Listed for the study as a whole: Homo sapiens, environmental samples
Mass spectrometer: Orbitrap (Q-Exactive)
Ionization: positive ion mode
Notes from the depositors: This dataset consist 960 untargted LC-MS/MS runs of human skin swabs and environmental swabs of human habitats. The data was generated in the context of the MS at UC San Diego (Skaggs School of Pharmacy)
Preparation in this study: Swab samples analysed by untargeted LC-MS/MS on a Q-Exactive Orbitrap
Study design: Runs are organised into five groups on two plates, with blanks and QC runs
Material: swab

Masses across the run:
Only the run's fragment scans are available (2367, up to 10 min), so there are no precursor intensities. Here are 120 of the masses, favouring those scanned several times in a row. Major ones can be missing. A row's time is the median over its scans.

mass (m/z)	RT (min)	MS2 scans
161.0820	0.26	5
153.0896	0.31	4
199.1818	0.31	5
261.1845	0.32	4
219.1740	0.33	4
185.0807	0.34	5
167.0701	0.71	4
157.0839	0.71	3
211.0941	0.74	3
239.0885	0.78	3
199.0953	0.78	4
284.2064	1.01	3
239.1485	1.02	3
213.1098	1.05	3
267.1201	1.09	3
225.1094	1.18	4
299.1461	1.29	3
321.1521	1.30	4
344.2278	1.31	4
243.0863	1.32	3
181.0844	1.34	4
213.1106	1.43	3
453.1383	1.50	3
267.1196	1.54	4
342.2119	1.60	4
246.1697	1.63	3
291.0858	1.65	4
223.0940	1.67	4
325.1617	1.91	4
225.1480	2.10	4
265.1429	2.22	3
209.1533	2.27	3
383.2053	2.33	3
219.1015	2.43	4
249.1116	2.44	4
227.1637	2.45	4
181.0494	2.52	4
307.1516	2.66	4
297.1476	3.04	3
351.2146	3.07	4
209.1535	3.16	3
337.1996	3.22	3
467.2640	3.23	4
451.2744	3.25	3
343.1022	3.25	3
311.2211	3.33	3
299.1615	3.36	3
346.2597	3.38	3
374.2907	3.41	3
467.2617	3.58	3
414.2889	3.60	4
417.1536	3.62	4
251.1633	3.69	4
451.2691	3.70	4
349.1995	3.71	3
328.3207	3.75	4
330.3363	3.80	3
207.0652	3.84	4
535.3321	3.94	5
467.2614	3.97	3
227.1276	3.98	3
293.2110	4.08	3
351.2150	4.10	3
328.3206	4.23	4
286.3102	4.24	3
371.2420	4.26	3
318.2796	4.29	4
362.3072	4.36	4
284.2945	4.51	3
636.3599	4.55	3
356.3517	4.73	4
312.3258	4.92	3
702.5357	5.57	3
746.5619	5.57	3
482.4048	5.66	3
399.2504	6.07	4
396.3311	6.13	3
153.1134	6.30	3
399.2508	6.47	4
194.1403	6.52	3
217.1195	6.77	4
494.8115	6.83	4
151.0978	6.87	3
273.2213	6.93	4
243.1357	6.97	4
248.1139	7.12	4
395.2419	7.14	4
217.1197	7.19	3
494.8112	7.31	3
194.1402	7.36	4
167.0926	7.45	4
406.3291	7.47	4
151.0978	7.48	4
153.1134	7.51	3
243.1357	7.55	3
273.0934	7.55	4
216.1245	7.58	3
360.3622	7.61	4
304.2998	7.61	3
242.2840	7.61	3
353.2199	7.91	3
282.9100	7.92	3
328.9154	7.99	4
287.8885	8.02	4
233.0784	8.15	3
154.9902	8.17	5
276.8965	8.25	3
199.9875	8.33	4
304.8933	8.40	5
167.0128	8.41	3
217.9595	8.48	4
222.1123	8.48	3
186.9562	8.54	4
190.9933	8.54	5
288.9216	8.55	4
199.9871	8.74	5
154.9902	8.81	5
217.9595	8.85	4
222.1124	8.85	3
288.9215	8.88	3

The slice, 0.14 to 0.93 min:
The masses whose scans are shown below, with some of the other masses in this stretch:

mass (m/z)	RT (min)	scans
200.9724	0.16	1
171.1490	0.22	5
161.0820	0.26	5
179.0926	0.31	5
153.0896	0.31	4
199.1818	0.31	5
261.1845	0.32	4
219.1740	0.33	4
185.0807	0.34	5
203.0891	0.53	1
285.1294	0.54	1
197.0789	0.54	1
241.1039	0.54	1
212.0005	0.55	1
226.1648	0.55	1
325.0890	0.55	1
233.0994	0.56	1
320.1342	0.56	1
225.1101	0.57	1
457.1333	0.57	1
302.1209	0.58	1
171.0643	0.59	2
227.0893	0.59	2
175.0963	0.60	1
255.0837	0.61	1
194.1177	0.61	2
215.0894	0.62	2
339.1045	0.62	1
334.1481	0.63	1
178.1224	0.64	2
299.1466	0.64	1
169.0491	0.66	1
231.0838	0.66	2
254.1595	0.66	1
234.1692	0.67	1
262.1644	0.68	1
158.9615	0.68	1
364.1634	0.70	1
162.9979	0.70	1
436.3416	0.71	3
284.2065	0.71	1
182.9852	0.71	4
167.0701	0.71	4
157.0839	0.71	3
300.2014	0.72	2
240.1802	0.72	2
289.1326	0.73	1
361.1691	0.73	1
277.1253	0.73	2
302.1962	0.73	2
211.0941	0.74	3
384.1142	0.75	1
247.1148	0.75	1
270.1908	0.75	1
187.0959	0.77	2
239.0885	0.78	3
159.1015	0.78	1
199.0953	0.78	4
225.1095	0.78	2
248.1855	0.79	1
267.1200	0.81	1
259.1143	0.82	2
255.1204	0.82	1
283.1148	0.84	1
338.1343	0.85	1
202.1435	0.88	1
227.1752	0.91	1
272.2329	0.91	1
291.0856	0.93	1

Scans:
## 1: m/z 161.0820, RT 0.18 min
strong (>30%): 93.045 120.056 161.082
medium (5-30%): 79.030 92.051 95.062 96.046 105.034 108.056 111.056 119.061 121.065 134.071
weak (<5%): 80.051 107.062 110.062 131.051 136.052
Composition C8H9N4+; not identified further.
Annotated peaks:
- 79.030 C4H3N2+
- 93.045 C5H5N2+
- 108.056 C5H6N3+
- 119.061 C7H7N2+
- 120.056 C6H6N3+
- 134.071 C7H8N3+
- 161.082 precursor

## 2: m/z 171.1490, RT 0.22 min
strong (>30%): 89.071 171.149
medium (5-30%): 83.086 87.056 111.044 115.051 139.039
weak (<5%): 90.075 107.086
C9H19N2O+; most likely C9H18N2O as [M+H]+. No structure assigned.
Annotated peaks:
- 83.086 C6H11+
- 87.056 C3H7N2O+
- 89.071 C3H9N2O+
- 171.149 precursor
Ranked candidates for C9H18N2O [M+H]+:
- 3-Cyclohexyl-1,1-dimethylurea, CN(C)C(=O)NC1CCCCC1 (0.25)
- 1-Cyclohexyl-3-ethylurea, CCNC(=O)NC1CCCCC1 (0.05)
- none of these (0.70)

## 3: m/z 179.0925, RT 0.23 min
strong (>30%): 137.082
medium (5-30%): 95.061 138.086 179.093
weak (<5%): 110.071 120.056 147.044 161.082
Composition C8H11N4O+; not identified further.
Annotated peaks:
- 95.061 C5H7N2+
- 137.082 C6H9N4+
- 179.093 precursor

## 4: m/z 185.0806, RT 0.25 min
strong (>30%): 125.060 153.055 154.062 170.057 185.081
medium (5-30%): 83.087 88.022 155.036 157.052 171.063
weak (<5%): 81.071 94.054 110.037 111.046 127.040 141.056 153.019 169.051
C9H13O4+; most likely C9H12O4 as [M+H]+. No structure assigned.
Annotated peaks:
- 125.060 C7H9O2+
- 153.055 C8H9O3+
- 154.062 C8H10O3+•
- 170.057 C8H10O4+•
- 185.081 precursor

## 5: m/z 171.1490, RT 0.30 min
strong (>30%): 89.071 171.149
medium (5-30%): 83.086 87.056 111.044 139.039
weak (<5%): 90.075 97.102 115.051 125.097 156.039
C9H19N2O+; most likely C9H18N2O as [M+H]+. No structure assigned.
Annotated peaks:
- 83.086 C6H11+
- 87.056 C3H7N2O+
- 89.071 C3H9N2O+
- 171.149 precursor
Ranked candidates for C9H18N2O [M+H]+:
- 3-Cyclohexyl-1,1-dimethylurea, CN(C)C(=O)NC1CCCCC1 (0.25)
- 1-Cyclohexyl-3-ethylurea, CCNC(=O)NC1CCCCC1 (0.05)
- none of these (0.70)

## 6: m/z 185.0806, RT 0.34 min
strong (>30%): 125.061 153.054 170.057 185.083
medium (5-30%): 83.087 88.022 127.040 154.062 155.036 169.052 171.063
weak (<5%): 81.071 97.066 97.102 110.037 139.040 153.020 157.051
C9H13O4+; most likely C9H12O4 as [M+H]+. No structure assigned. Likely class: Phenols.
Annotated peaks:
- 153.054 C8H9O3+
- 154.062 C8H10O3+•
- 170.057 C8H10O4+•

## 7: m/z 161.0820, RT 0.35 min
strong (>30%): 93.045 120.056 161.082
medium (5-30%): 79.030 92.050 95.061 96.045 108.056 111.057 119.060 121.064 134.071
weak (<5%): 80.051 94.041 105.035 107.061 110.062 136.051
Composition C8H9N4+; not identified further.
Annotated peaks:
- 79.030 C4H3N2+
- 92.050 C6H6N+
- 93.045 C5H5N2+
- 95.061 C5H7N2+
- 107.061 C6H7N2+
- 108.056 C5H6N3+
- 119.060 C7H7N2+
- 120.056 C6H6N3+
- 121.064 C6H7N3+•
- 134.071 C7H8N3+
- 161.082 precursor

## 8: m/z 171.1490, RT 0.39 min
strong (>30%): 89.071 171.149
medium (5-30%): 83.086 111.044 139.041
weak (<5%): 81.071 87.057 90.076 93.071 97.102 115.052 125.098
C9H19N2O+; most likely C9H18N2O as [M+H]+. No structure assigned.
Annotated peaks:
- 83.086 C6H11+
- 89.071 C3H9N2O+
- 171.149 precursor
Ranked candidates for C9H18N2O [M+H]+:
- 3-Cyclohexyl-1,1-dimethylurea, CN(C)C(=O)NC1CCCCC1 (0.25)
- 1-Cyclohexyl-3-ethylurea, CCNC(=O)NC1CCCCC1 (0.05)
- none of these (0.70)

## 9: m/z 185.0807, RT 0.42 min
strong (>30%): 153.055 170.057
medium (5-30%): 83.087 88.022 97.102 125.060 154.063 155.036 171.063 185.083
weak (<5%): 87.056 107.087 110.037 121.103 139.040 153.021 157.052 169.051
C9H13O4+; most likely C9H12O4 as [M+H]+. No structure assigned. Likely class: Phenols.
Annotated peaks:
- 97.102 C7H13+
- 125.060 C7H9O2+
- 153.055 C8H9O3+
- 154.063 C8H10O3+•
- 170.057 C8H10O4+•

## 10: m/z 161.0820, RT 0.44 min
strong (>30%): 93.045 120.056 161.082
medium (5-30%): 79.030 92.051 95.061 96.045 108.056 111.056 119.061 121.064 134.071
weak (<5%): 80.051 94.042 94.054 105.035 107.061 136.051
Composition C8H9N4+; not identified further.
Annotated peaks:
- 79.030 C4H3N2+
- 93.045 C5H5N2+
- 95.061 C5H7N2+
- 107.061 C6H7N2+
- 108.056 C5H6N3+
- 119.061 C7H7N2+
- 120.056 C6H6N3+
- 121.064 C6H7N3+•
- 134.071 C7H8N3+
- 161.082 precursor

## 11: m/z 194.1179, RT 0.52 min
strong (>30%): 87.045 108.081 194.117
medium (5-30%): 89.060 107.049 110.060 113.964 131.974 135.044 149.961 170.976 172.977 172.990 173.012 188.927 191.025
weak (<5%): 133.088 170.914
C11H16NO2+; most likely C11H15NO2 as [M+H]+. No structure assigned. A better scan would help confirm this.
Annotated peaks:
- 87.045 C4H7O2+
- 107.049 C7H7O+
- 108.081 C7H10N+
- 110.060 C6H8NO+
- 135.044 C8H7O2+
- 194.117 precursor

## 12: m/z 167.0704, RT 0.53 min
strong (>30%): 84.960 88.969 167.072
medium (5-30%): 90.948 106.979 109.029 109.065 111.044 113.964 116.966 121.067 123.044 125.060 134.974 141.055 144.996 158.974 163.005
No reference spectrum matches. No confident formula. Neutral losses: C2H2O to 125.060. Fragments with one fitting formula: 141.055 C7H9O3+, 125.060 C7H9O2+, 123.044 C7H7O2+, 111.044 C6H7O2+, 109.065 C7H9O+, 109.029 C6H5O2+.

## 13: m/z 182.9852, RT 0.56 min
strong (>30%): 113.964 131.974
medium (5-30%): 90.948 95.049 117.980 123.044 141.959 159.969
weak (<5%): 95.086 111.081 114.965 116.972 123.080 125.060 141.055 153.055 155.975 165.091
Likely iron adduct ion: FeC5H7N2O2+. A better scan would help confirm this.

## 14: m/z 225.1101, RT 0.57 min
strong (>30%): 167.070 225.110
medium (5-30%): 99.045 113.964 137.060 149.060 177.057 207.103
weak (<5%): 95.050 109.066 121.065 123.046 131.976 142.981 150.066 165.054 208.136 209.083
Tentative composition C10H18NaO4+.

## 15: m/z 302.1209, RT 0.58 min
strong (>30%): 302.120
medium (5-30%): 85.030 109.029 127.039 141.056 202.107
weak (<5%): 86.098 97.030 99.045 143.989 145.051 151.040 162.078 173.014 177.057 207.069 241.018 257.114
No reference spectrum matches. No confident formula. Fragments with one fitting formula: 145.051 C7H5N4+, 109.029 C6H5O2+.

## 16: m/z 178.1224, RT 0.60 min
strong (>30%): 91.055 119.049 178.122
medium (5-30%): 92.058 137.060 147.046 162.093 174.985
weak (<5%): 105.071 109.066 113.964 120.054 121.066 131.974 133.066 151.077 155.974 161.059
Composition C11H16NO+; not identified further.
Annotated peaks:
- 91.055 C7H7+
- 119.049 C8H7O+
- 178.122 precursor

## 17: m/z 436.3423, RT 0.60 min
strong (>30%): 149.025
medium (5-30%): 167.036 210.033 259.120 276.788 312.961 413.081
Tentative composition C26H46NO4+.

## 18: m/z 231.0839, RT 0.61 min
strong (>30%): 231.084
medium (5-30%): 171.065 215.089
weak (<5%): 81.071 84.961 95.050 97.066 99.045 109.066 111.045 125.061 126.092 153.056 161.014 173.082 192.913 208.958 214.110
Composition C8H16NaO6+; not identified further. This ion alone may not settle the call.

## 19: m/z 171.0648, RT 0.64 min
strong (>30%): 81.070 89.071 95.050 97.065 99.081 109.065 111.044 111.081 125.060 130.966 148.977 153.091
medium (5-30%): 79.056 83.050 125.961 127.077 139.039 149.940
Composition C8H11O4+; not identified further. May be an in-source fragment.
Annotated peaks:
- 81.070 C6H9+
- 83.050 C5H7O+
- 95.050 C6H7O+
- 97.065 C6H9O+
- 99.081 C6H11O+
- 109.065 C7H9O+
- 111.044 C6H7O2+
- 125.060 C7H9O2+
- 139.039 C7H7O3+

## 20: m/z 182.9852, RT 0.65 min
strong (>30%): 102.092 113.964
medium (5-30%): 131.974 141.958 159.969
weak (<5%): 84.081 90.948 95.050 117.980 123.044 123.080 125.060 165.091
Likely iron adduct ion: FeC5H7N2O2+.

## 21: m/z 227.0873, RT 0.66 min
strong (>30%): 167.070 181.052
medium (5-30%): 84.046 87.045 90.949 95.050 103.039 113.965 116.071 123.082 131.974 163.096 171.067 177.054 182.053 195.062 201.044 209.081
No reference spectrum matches. No confident formula. Neutral losses: CH4O to 195.062. Fragments with one fitting formula: 103.039 C4H7O3+, 95.050 C6H7O+, 87.045 C4H7O2+.

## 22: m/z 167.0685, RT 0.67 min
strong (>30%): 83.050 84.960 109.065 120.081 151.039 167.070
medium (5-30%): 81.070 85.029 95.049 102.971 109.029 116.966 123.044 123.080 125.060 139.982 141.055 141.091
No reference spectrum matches. No confident formula. Fragments with one fitting formula: 141.055 C7H9O3+, 125.060 C7H9O2+, 123.080 C8H11O+, 123.044 C7H7O2+, 109.029 C6H5O2+, 95.049 C6H7O+, 85.029 C4H5O2+, 83.050 C5H7O+, 81.070 C6H9+.

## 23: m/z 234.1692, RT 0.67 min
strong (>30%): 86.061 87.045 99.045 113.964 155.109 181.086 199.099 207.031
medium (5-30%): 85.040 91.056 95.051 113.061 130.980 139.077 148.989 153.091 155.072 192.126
Tentative composition C11H24NO4+. A better scan would help confirm this. Much of the strong signal is not assigned to this ion.

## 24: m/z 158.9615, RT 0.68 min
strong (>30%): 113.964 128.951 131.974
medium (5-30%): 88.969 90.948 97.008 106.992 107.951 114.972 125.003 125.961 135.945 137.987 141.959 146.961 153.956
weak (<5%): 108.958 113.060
Likely salt cluster ion.

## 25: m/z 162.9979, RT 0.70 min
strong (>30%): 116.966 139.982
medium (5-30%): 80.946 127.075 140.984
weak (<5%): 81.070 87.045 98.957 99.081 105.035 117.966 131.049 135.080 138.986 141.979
Likely inorganic or metal-containing ion.

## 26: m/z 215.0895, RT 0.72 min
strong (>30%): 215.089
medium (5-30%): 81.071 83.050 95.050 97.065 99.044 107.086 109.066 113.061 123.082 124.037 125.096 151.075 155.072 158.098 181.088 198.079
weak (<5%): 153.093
Tentative composition C8H16NaO5+. The call may need more than this one scan.

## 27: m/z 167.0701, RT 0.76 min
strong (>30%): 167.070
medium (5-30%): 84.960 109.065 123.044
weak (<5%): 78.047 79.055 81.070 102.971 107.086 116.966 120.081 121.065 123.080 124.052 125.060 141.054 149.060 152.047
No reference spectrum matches. No confident formula. Neutral losses: H2O to 149.060, C2H2O to 125.060, CO2 to 123.080, C3H2O3 to 81.070. Fragments with one fitting formula: 141.054 C7H9O3+, 125.060 C7H9O2+, 123.080 C8H11O+, 123.044 C7H7O2+, 121.065 C8H9O+, 109.065 C7H9O+, 107.086 C8H11+, 81.070 C6H9+, 79.055 C6H7+.

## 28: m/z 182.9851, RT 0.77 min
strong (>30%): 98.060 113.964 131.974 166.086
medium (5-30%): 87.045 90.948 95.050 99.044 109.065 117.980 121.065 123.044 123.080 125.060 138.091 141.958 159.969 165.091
Likely iron adduct ion: FeC5H7N2O2+. A better scan would help confirm this.

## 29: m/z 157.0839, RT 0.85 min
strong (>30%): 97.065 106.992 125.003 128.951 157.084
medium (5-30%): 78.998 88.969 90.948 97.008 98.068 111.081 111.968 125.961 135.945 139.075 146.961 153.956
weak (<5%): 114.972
Tentative composition C6H14NaO3+. The call may need more than this one scan. Much of the strong signal is not assigned to this ion.

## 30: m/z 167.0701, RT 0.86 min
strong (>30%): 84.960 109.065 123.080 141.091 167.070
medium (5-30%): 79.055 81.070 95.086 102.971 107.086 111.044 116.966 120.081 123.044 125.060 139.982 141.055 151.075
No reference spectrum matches. No confident formula. Neutral losses: C2H2O to 125.060, CO2 to 123.080, C3H2O3 to 81.070. Fragments with one fitting formula: 141.055 C7H9O3+, 125.060 C7H9O2+, 123.080 C8H11O+, 123.044 C7H7O2+, 111.044 C6H7O2+, 109.065 C7H9O+, 107.086 C8H11+, 95.086 C7H11+, 81.070 C6H9+, 79.055 C6H7+.

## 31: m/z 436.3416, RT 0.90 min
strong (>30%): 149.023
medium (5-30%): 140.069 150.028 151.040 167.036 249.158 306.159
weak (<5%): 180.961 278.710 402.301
Tentative composition C26H46NO4+. A better scan would help confirm this.
Annotated peaks:
- 149.023 C8H5O3+

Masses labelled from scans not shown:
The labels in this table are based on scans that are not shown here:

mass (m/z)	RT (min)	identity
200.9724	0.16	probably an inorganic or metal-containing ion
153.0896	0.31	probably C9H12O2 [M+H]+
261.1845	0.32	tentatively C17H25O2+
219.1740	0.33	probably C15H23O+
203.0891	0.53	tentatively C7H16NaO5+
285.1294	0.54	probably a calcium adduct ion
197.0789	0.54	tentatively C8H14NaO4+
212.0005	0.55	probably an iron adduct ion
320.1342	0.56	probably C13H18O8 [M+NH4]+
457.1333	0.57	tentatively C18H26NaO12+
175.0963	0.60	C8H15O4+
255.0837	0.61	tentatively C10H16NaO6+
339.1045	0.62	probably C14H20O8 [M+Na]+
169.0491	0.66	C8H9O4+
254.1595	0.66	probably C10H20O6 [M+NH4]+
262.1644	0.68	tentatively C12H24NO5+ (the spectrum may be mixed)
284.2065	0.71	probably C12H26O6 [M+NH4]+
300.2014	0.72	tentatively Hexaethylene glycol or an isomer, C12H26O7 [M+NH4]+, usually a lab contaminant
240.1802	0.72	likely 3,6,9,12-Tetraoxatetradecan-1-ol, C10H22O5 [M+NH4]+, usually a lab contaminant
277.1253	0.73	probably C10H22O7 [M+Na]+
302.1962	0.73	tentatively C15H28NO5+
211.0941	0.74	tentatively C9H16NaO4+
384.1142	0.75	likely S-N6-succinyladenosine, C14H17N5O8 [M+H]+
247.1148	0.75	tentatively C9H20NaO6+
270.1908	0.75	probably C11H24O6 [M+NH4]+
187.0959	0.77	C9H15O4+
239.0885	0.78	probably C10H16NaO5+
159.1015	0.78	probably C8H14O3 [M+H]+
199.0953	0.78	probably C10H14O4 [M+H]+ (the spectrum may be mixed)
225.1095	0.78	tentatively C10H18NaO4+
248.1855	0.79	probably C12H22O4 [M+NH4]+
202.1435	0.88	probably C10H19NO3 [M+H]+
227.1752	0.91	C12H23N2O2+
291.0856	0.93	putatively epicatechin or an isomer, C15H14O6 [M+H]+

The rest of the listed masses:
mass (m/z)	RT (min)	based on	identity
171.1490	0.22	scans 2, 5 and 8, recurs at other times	probably C9H18N2O [M+H]+ (perhaps background, or a peak's tail)
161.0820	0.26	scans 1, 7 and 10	C8H9N4+
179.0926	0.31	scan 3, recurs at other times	C8H11N4O+ (perhaps background, or a peak's tail)
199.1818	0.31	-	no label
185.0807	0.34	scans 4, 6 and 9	probably C9H12O4 [M+H]+
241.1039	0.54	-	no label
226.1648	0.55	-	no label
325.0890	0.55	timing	probably [M+Na]+ of the molecule that gives 320.1342 (C13H18O8)
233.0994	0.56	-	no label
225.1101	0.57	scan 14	tentatively C10H18NaO4+
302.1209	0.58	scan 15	no label
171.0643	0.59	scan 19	C8H11O4+
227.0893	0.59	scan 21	no label
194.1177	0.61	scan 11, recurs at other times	probably C11H15NO2 [M+H]+ (perhaps background, or a peak's tail)
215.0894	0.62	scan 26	tentatively C8H16NaO5+
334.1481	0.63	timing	probably [M+NH4]+ of the molecule that gives 339.1045 (C14H20O8)
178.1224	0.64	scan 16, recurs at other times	C11H16NO+ (perhaps background, or a peak's tail)
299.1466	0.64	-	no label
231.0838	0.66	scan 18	probably C8H16NaO6+
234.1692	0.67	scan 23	tentatively C11H24NO4+ (the spectrum may be mixed)
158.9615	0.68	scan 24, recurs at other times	probably a salt cluster ion (perhaps background, or a peak's tail)
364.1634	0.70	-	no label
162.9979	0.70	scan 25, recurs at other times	probably an inorganic or metal-containing ion (perhaps background, or a peak's tail)
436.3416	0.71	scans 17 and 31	tentatively C26H46NO4+
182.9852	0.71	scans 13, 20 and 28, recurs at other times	probably an iron adduct ion (perhaps background, or a peak's tail)
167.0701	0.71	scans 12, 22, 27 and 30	no label
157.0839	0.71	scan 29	tentatively C6H14NaO3+ (the spectrum may be mixed)
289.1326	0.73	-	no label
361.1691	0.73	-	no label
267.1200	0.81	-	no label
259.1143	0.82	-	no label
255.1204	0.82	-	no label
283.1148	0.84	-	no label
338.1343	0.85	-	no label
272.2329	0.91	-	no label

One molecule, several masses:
- At 0.56 min, 2 masses probably come from one molecule, C13H18O8: 320.1342 [M+NH4]+ and 325.0890 [M+Na]+.
- At 0.62 min, 2 masses probably come from one molecule, C14H20O8: 339.1045 [M+Na]+ and 334.1481 [M+NH4]+.